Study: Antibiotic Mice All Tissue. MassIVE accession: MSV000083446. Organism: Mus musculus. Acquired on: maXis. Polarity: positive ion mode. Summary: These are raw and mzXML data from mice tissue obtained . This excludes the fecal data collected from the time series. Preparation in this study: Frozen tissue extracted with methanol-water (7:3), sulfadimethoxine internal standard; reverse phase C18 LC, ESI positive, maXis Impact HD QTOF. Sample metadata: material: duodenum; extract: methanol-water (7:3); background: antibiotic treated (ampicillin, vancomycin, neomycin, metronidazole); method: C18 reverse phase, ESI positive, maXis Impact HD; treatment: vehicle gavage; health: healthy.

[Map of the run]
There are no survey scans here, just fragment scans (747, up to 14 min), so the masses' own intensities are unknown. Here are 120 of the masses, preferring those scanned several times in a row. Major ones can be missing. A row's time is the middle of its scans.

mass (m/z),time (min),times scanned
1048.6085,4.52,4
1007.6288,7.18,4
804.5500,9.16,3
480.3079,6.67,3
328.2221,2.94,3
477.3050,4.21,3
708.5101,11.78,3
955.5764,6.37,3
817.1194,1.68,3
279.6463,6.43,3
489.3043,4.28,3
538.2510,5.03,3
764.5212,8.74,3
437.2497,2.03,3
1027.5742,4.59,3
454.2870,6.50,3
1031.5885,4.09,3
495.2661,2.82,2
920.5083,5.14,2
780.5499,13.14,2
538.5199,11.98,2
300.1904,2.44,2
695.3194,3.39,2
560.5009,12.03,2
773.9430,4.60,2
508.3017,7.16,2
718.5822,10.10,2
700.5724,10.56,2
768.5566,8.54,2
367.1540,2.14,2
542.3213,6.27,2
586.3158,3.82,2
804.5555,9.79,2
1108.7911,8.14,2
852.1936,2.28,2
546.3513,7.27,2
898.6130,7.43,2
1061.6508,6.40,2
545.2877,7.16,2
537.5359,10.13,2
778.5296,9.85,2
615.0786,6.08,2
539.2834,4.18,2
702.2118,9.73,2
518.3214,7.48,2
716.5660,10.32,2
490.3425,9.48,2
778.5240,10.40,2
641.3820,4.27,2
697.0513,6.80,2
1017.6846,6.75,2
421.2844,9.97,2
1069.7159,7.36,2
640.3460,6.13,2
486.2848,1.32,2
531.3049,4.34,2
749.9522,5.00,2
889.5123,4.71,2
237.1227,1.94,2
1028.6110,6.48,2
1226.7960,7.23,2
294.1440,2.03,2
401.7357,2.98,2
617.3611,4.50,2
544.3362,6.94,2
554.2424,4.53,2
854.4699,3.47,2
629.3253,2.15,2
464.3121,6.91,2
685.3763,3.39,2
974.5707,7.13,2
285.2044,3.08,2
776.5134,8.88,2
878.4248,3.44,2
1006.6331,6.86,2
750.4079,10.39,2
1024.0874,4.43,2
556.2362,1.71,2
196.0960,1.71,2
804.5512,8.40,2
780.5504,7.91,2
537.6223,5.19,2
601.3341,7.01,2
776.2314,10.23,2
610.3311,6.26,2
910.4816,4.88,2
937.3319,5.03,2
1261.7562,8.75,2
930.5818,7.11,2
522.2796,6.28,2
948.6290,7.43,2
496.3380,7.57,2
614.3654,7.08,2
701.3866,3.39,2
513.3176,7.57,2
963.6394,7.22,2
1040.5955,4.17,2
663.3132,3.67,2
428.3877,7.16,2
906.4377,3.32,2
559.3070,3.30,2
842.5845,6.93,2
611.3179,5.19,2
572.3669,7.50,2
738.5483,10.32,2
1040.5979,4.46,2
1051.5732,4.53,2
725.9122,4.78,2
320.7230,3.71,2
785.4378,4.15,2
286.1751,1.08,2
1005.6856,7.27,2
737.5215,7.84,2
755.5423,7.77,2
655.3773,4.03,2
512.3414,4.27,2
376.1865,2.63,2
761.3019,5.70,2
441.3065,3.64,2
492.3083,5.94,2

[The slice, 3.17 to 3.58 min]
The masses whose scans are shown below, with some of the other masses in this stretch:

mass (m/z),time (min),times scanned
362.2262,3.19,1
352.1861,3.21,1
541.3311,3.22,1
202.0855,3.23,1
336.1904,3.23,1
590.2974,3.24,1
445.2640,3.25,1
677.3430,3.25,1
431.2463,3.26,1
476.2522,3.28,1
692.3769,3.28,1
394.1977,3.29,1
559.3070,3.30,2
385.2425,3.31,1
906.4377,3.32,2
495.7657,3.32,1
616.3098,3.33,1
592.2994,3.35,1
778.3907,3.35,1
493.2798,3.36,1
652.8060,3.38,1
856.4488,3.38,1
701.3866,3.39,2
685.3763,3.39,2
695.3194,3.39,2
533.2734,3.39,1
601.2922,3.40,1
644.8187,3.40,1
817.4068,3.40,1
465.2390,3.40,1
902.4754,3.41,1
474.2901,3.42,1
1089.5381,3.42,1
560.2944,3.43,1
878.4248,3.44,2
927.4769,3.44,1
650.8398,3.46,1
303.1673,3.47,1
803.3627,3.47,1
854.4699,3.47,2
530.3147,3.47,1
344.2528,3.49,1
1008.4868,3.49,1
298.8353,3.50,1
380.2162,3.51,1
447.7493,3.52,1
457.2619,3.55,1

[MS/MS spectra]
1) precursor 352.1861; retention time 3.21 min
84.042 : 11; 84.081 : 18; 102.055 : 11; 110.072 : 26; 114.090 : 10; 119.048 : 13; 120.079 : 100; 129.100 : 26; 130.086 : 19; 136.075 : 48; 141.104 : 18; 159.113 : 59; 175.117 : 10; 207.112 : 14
Ion formula probably C17H26N3O5+.
Chance of each structure for C17H25N3O5 [M+H]+:
  0.16 Val-Ser-Phe, CC(C)C(N)C(=O)NC(CO)C(=O)NC(Cc1ccccc1)C(=O)O
  0.06 Phe-Ser-Val, CC(C)C(NC(=O)C(CO)NC(=O)C(N)Cc1ccccc1)C(=O)O
  0.05 Ser-Val-Phe, CC(C)C(NC(=O)C(N)CO)C(=O)NC(Cc1ccccc1)C(=O)O
  0.04 Ser-Phe-Val, CC(C)C(NC(=O)C(Cc1ccccc1)NC(=O)C(N)CO)C(=O)O
  0.03 CC(C)C(NC(=O)C(O)CN)C(=O)NC(Cc1ccccc1)C(=O)O
  0.66 none of these
Peak assignments:
  84.081 = C5H10N+
  102.055 = C4H8NO2+
  114.090 = C6H12NO+
  119.048 = C8H7O+
  120.079 = C8H10N+
  130.086 = C6H12NO2+
  136.075 = C8H10NO+
  159.113 = C7H15N2O2+
  207.112 = C11H15N2O2+

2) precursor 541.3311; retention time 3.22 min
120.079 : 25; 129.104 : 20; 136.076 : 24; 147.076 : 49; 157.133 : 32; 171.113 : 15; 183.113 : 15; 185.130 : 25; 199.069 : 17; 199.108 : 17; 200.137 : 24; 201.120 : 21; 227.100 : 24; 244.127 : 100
Ion formula probably C25H45N6O7+. The call may need more than this one scan.
Peak assignments:
  136.076 = C8H10NO+
  147.076 = C5H11N2O3+
  157.133 = C8H17N2O+
  171.113 = C8H15N2O2+
  183.113 = C9H15N2O2+
  199.108 = C9H15N2O3+
  244.127 = C10H18N3O4+

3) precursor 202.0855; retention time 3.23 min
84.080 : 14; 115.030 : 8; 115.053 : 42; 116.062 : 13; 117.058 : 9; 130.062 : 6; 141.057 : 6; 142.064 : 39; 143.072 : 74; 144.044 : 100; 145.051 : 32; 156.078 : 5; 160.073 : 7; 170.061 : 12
Composition C12H12NO2+; not identified further.
Peak assignments:
  116.062 = C9H8+•
  142.064 = C10H8N+
  143.072 = C10H9N+•
  144.044 = C9H6NO+
  145.051 = C9H7NO+•

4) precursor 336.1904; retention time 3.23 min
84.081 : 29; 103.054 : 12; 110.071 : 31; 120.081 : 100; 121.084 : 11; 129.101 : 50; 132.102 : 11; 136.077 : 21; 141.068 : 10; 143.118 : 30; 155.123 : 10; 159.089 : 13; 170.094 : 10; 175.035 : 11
C17H26N3O4+; most likely C17H25N3O4 as [M+H]+. No structure assigned.
Chance of each structure for C17H25N3O4 [M+H]+:
  0.16 Phe-Gly-Ile, CCC(C)C(NC(=O)CNC(=O)C(N)Cc1ccccc1)C(=O)O
  0.05 Phe-Gly-Leu, CC(C)CC(NC(=O)CNC(=O)C(N)Cc1ccccc1)C(=O)O
  0.05 CC(=O)NC(Cc1ccccc1)C(=O)NC(CCCCN)C(=O)O
  0.05 Gly-Leu-Phe, CC(C)CC(NC(=O)CN)C(=O)NC(Cc1ccccc1)C(=O)O
  0.69 none of these
Peak assignments:
  84.081 = C5H10N+
  103.054 = C8H7+
  110.071 = C5H8N3+
  120.081 = C8H10N+
  129.101 = C6H13N2O+
  132.102 = C6H14NO2+
  143.118 = C7H15N2O+

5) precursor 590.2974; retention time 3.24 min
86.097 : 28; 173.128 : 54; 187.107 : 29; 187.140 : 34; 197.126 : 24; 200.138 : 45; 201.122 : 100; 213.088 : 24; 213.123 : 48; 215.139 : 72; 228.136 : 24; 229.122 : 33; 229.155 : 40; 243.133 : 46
By mass alone: 86.097 C5H12N+.

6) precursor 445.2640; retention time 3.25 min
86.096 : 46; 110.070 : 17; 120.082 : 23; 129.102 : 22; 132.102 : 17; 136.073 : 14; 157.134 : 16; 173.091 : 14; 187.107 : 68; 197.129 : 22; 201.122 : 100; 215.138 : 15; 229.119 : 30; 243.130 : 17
C20H37N4O7+; most likely C20H36N4O7 as [M+H]+. No structure assigned.
Peak assignments:
  86.096 = C5H12N+
  110.070 = C5H8N3+
  129.102 = C6H13N2O+
  132.102 = C6H14NO2+
  173.091 = C7H13N2O3+
  187.107 = C8H15N2O3+
  197.129 = C10H17N2O2+
  201.122 = C9H17N2O3+
  215.138 = C10H19N2O3+
  229.119 = C13H15N3O+•
  243.130 = C6H19N4O6+

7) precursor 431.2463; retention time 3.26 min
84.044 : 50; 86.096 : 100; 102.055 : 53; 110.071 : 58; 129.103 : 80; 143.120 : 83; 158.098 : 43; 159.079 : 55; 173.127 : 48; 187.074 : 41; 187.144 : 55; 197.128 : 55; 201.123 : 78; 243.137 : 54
By mass alone: 129.103 C6H13N2O+, 110.071 C5H8N3+, 102.055 C4H8NO2+, 86.096 C5H12N+, 84.044 C4H6NO+.

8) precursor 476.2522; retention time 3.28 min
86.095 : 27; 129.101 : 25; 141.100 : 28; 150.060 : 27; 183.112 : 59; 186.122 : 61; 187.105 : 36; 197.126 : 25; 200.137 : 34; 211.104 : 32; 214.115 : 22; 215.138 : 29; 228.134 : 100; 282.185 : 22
Unknown.

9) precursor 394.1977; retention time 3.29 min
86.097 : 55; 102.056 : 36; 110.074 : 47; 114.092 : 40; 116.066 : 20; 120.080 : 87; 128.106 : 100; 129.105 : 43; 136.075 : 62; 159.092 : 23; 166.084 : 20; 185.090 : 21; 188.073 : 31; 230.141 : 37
C19H28N3O6+; most likely C19H27N3O6 as [M+H]+. No structure assigned. This scan alone may not settle the call.
Peak assignments:
  86.097 = C5H12N+
  114.092 = C6H12NO+
  120.080 = C8H10N+
  128.106 = C7H14NO+
  136.075 = C8H10NO+
  159.092 = C10H11N2+
  185.090 = C8H13N2O3+
  230.141 = C14H18N2O+•

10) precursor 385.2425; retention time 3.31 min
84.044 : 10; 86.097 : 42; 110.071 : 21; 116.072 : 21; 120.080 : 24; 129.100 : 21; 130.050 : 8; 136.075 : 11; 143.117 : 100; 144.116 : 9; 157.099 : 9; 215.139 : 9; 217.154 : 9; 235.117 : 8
By mass alone: 130.050 C5H8NO3+, 120.080 C8H10N+, 86.097 C5H12N+, 84.044 C4H6NO+.

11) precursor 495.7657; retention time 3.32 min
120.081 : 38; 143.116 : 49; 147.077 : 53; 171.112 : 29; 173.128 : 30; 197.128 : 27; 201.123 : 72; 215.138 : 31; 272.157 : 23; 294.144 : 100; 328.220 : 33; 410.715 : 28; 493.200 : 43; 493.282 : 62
By mass alone: 120.081 C8H10N+.

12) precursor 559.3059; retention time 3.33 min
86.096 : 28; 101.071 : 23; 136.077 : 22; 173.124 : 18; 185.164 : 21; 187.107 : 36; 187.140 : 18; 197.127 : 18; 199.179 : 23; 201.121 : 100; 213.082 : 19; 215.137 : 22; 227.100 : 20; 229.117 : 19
C24H43N6O9+; most likely C24H42N6O9 as [M+H]+. No structure assigned. This scan alone may not settle the call.
Chance of each structure for C24H42N6O9 [M+H]+:
  0.12 CC(C)CC(NC(=O)C(N)CC(N)=O)C(=O)NC(CC(=O)O)C(=O)NC(C(=O)NC(C(=O)O)C(C)C)C(C)C (in silico)
  0.88 none of these
Peak assignments:
  86.096 = C5H12N+
  101.071 = C4H9N2O+
  185.164 = C10H21N2O+
  187.107 = C8H15N2O3+
  197.127 = C10H17N2O2+
  199.179 = C11H23N2O+
  213.082 = C4H13N4O6+
  229.117 = C10H17N2O4+

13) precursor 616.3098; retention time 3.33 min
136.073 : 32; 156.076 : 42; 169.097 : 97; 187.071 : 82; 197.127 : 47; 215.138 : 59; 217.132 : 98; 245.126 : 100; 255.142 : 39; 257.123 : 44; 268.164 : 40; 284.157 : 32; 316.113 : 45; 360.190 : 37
By mass alone: 156.076 C6H10N3O2+.

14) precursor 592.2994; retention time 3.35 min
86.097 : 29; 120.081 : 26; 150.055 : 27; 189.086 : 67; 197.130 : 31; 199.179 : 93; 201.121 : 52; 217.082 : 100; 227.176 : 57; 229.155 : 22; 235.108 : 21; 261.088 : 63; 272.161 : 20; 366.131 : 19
By mass alone: 120.081 C8H10N+, 86.097 C5H12N+.

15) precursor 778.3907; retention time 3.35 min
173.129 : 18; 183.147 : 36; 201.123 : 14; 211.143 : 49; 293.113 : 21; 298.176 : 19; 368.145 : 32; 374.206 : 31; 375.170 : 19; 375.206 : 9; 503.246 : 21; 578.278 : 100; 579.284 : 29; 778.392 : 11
C36H56N7O12+; most likely C36H55N7O12 as [M+H]+. No structure assigned. Class: Polypeptides.
Peak assignments:
  173.129 = C8H17N2O2+
  201.123 = C9H17N2O3+
  211.143 = C11H19N2O2+
  778.392 = C36H56N7O12+ (precursor)

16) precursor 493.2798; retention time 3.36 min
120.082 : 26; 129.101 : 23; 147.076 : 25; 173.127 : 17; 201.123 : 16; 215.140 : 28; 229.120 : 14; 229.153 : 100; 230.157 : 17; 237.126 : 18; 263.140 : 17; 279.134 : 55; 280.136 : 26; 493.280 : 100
C28H37N4O4+; most likely C28H36N4O4 as [M+H]+. No structure assigned. This scan alone may not settle the call.
Chance of each structure for C28H36N4O4 [M+H]+:
  0.22 O=C1C2c3cc(ccc3OC2c2ccc(O)cc2)C2CC(O)=NCCCN1CCCCNCCCN2
  0.12 O=C1CC2NCCCNCCCCN(CCCN1)C(=O)C=Cc1ccc(O)c(c1)Oc1ccc2cc1
  0.12 O=C1CC2NCCCNCCCCN(CCCN1)C(=O)C1c3c(cccc32)OC1c1ccc(O)cc1
  0.54 none of these
Peak assignments:
  129.101 = C6H13N2O+
  147.076 = C5H11N2O3+
  173.127 = C8H17N2O2+
  201.123 = C9H17N2O3+
  215.140 = C13H17N3+•
  229.120 = C15H17O2+
  229.153 = C11H21N2O3+
  237.126 = C17H17O+
  263.140 = C17H17N3+•
  279.134 = C14H19N2O4+
  493.280 = C28H37N4O4+ (precursor)

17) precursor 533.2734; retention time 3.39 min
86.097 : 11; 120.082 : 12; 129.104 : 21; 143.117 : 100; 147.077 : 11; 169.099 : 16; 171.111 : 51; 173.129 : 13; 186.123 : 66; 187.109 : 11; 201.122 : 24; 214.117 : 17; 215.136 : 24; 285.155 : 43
Ion formula probably C22H41N6O7S+.
Peak assignments:
  86.097 = C5H12N+
  143.117 = C7H15N2O+
  147.077 = C5H11N2O3+
  171.111 = C8H15N2O2+
  186.123 = C8H16N3O2+
  187.109 = C11H13N3+•
  201.122 = C9H17N2O3+
  214.117 = C9H16N3O3+
  285.155 = C12H21N4O4+

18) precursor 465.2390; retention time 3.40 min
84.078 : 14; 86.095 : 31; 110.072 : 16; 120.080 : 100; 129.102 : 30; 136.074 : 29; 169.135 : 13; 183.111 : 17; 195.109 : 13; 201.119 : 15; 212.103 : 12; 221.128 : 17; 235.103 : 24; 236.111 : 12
By mass alone: 120.080 C8H10N+, 86.095 C5H12N+.

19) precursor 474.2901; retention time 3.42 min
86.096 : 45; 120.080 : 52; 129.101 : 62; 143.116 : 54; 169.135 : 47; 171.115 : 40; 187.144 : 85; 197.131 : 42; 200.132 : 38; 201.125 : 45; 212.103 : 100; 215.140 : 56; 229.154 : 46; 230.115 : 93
Ion formula probably C21H40N5O7+. The call may need more than this one scan.
Peak assignments:
  86.096 = C5H12N+
  120.080 = C8H10N+
  129.101 = C6H13N2O+
  171.115 = C13H15+
  187.144 = C9H19N2O2+
  197.131 = C15H17+
  201.125 = C12H15N3+•
  212.103 = C9H14N3O3+
  215.140 = C13H17N3+•
  229.154 = C11H21N2O3+

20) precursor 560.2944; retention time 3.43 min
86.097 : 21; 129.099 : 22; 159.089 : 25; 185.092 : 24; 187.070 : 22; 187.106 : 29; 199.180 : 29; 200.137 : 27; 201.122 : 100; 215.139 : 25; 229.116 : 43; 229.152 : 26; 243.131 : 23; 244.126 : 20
No annotation.

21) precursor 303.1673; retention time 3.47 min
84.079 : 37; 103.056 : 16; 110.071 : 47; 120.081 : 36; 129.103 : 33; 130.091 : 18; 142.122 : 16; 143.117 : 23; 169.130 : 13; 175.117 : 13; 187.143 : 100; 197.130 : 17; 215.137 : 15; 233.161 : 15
No confident match or formula.

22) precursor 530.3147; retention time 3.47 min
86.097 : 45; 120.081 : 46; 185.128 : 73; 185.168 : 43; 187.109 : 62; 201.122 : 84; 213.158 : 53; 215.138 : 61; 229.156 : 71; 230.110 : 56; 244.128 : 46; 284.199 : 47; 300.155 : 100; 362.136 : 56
By mass alone: 120.081 C8H10N+.

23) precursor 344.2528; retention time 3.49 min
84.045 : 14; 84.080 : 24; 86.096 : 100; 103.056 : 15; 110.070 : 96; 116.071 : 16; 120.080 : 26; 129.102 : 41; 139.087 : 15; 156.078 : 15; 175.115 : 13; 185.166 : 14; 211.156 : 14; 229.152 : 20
Formula candidates: C17H34N3O4+ 0.14. By mass alone: 139.087 C7H11N2O+, 120.080 C8H10N+, 116.071 C5H10NO2+, 110.070 C5H8N3+, 86.096 C5H12N+, 84.080 C5H10N+, 84.045 C4H6NO+.

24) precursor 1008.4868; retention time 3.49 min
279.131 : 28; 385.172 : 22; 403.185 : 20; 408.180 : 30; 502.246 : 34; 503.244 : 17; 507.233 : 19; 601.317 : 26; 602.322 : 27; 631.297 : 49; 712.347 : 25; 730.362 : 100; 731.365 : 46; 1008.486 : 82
Ion formula probably C45H70N9O17+.
Peak assignments:
  279.131 = C10H15N8O2+
  1008.486 = C45H70N9O17+ (precursor)

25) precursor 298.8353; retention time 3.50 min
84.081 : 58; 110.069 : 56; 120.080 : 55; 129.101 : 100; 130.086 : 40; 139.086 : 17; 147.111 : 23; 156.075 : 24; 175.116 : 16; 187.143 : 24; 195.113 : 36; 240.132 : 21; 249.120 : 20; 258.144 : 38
By mass alone: 84.081 C5H10N+.

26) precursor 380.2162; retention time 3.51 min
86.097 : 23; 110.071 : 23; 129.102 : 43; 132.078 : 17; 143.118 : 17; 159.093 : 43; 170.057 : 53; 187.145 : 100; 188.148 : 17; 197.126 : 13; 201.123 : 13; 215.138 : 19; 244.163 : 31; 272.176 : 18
Composition C19H30N3O5+; not identified further. Class: Polypeptides. This scan alone may not settle the call.
Peak assignments:
  86.097 = C5H12N+
  110.071 = C5H8N3+
  129.102 = C6H13N2O+
  143.118 = C7H15N2O+
  170.057 = C8H10O4+•
  197.126 = C10H17N2O2+
  201.123 = C9H17N2O3+
  215.138 = C10H19N2O3+
  244.163 = C11H22N3O3+
  272.176 = C16H22N3O+

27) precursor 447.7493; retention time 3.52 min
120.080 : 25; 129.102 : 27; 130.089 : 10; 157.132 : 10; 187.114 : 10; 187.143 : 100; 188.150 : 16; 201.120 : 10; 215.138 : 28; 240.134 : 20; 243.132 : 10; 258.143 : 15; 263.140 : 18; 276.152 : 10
By mass alone: 120.080 C8H10N+.

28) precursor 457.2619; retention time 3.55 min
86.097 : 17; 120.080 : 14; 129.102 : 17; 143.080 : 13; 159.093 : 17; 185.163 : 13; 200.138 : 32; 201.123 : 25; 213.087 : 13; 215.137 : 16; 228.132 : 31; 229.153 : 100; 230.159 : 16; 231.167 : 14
By mass alone: 143.080 C6H11N2O2+, 120.080 C8H10N+, 86.097 C5H12N+.

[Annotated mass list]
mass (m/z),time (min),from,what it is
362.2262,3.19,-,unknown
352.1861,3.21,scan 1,tentatively C17H26N3O5+
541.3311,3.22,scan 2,tentatively C25H45N6O7+
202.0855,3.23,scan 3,C12H12NO2+
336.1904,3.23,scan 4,probably C17H25N3O4 [M+H]+
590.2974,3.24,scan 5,unknown
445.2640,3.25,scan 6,probably C20H36N4O7 [M+H]+
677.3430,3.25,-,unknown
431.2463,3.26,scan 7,unknown
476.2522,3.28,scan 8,unknown
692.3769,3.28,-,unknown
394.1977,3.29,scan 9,probably C19H27N3O6 [M+H]+
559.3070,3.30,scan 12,probably C24H42N6O9 [M+H]+
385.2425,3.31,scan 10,unknown
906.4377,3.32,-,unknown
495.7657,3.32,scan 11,unknown
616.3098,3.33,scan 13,unknown
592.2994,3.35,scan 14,unknown
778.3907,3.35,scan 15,probably C36H55N7O12 [M+H]+
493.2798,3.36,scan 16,probably C28H36N4O4 [M+H]+
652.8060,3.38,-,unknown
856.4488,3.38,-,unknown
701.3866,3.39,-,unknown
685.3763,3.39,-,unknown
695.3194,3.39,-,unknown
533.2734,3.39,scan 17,tentatively C22H41N6O7S+
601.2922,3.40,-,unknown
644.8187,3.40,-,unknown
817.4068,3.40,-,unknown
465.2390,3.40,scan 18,unknown
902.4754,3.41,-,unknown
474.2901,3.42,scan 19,tentatively C21H40N5O7+
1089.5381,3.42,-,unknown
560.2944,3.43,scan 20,unknown
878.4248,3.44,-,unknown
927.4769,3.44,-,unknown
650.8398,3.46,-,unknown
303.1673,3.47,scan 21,unknown
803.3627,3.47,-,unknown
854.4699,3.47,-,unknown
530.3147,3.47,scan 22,unknown
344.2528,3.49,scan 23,unknown
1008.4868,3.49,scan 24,tentatively C45H70N9O17+
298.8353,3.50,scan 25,unknown
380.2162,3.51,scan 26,probably C19H30N3O5+
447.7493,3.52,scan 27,unknown
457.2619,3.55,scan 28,unknown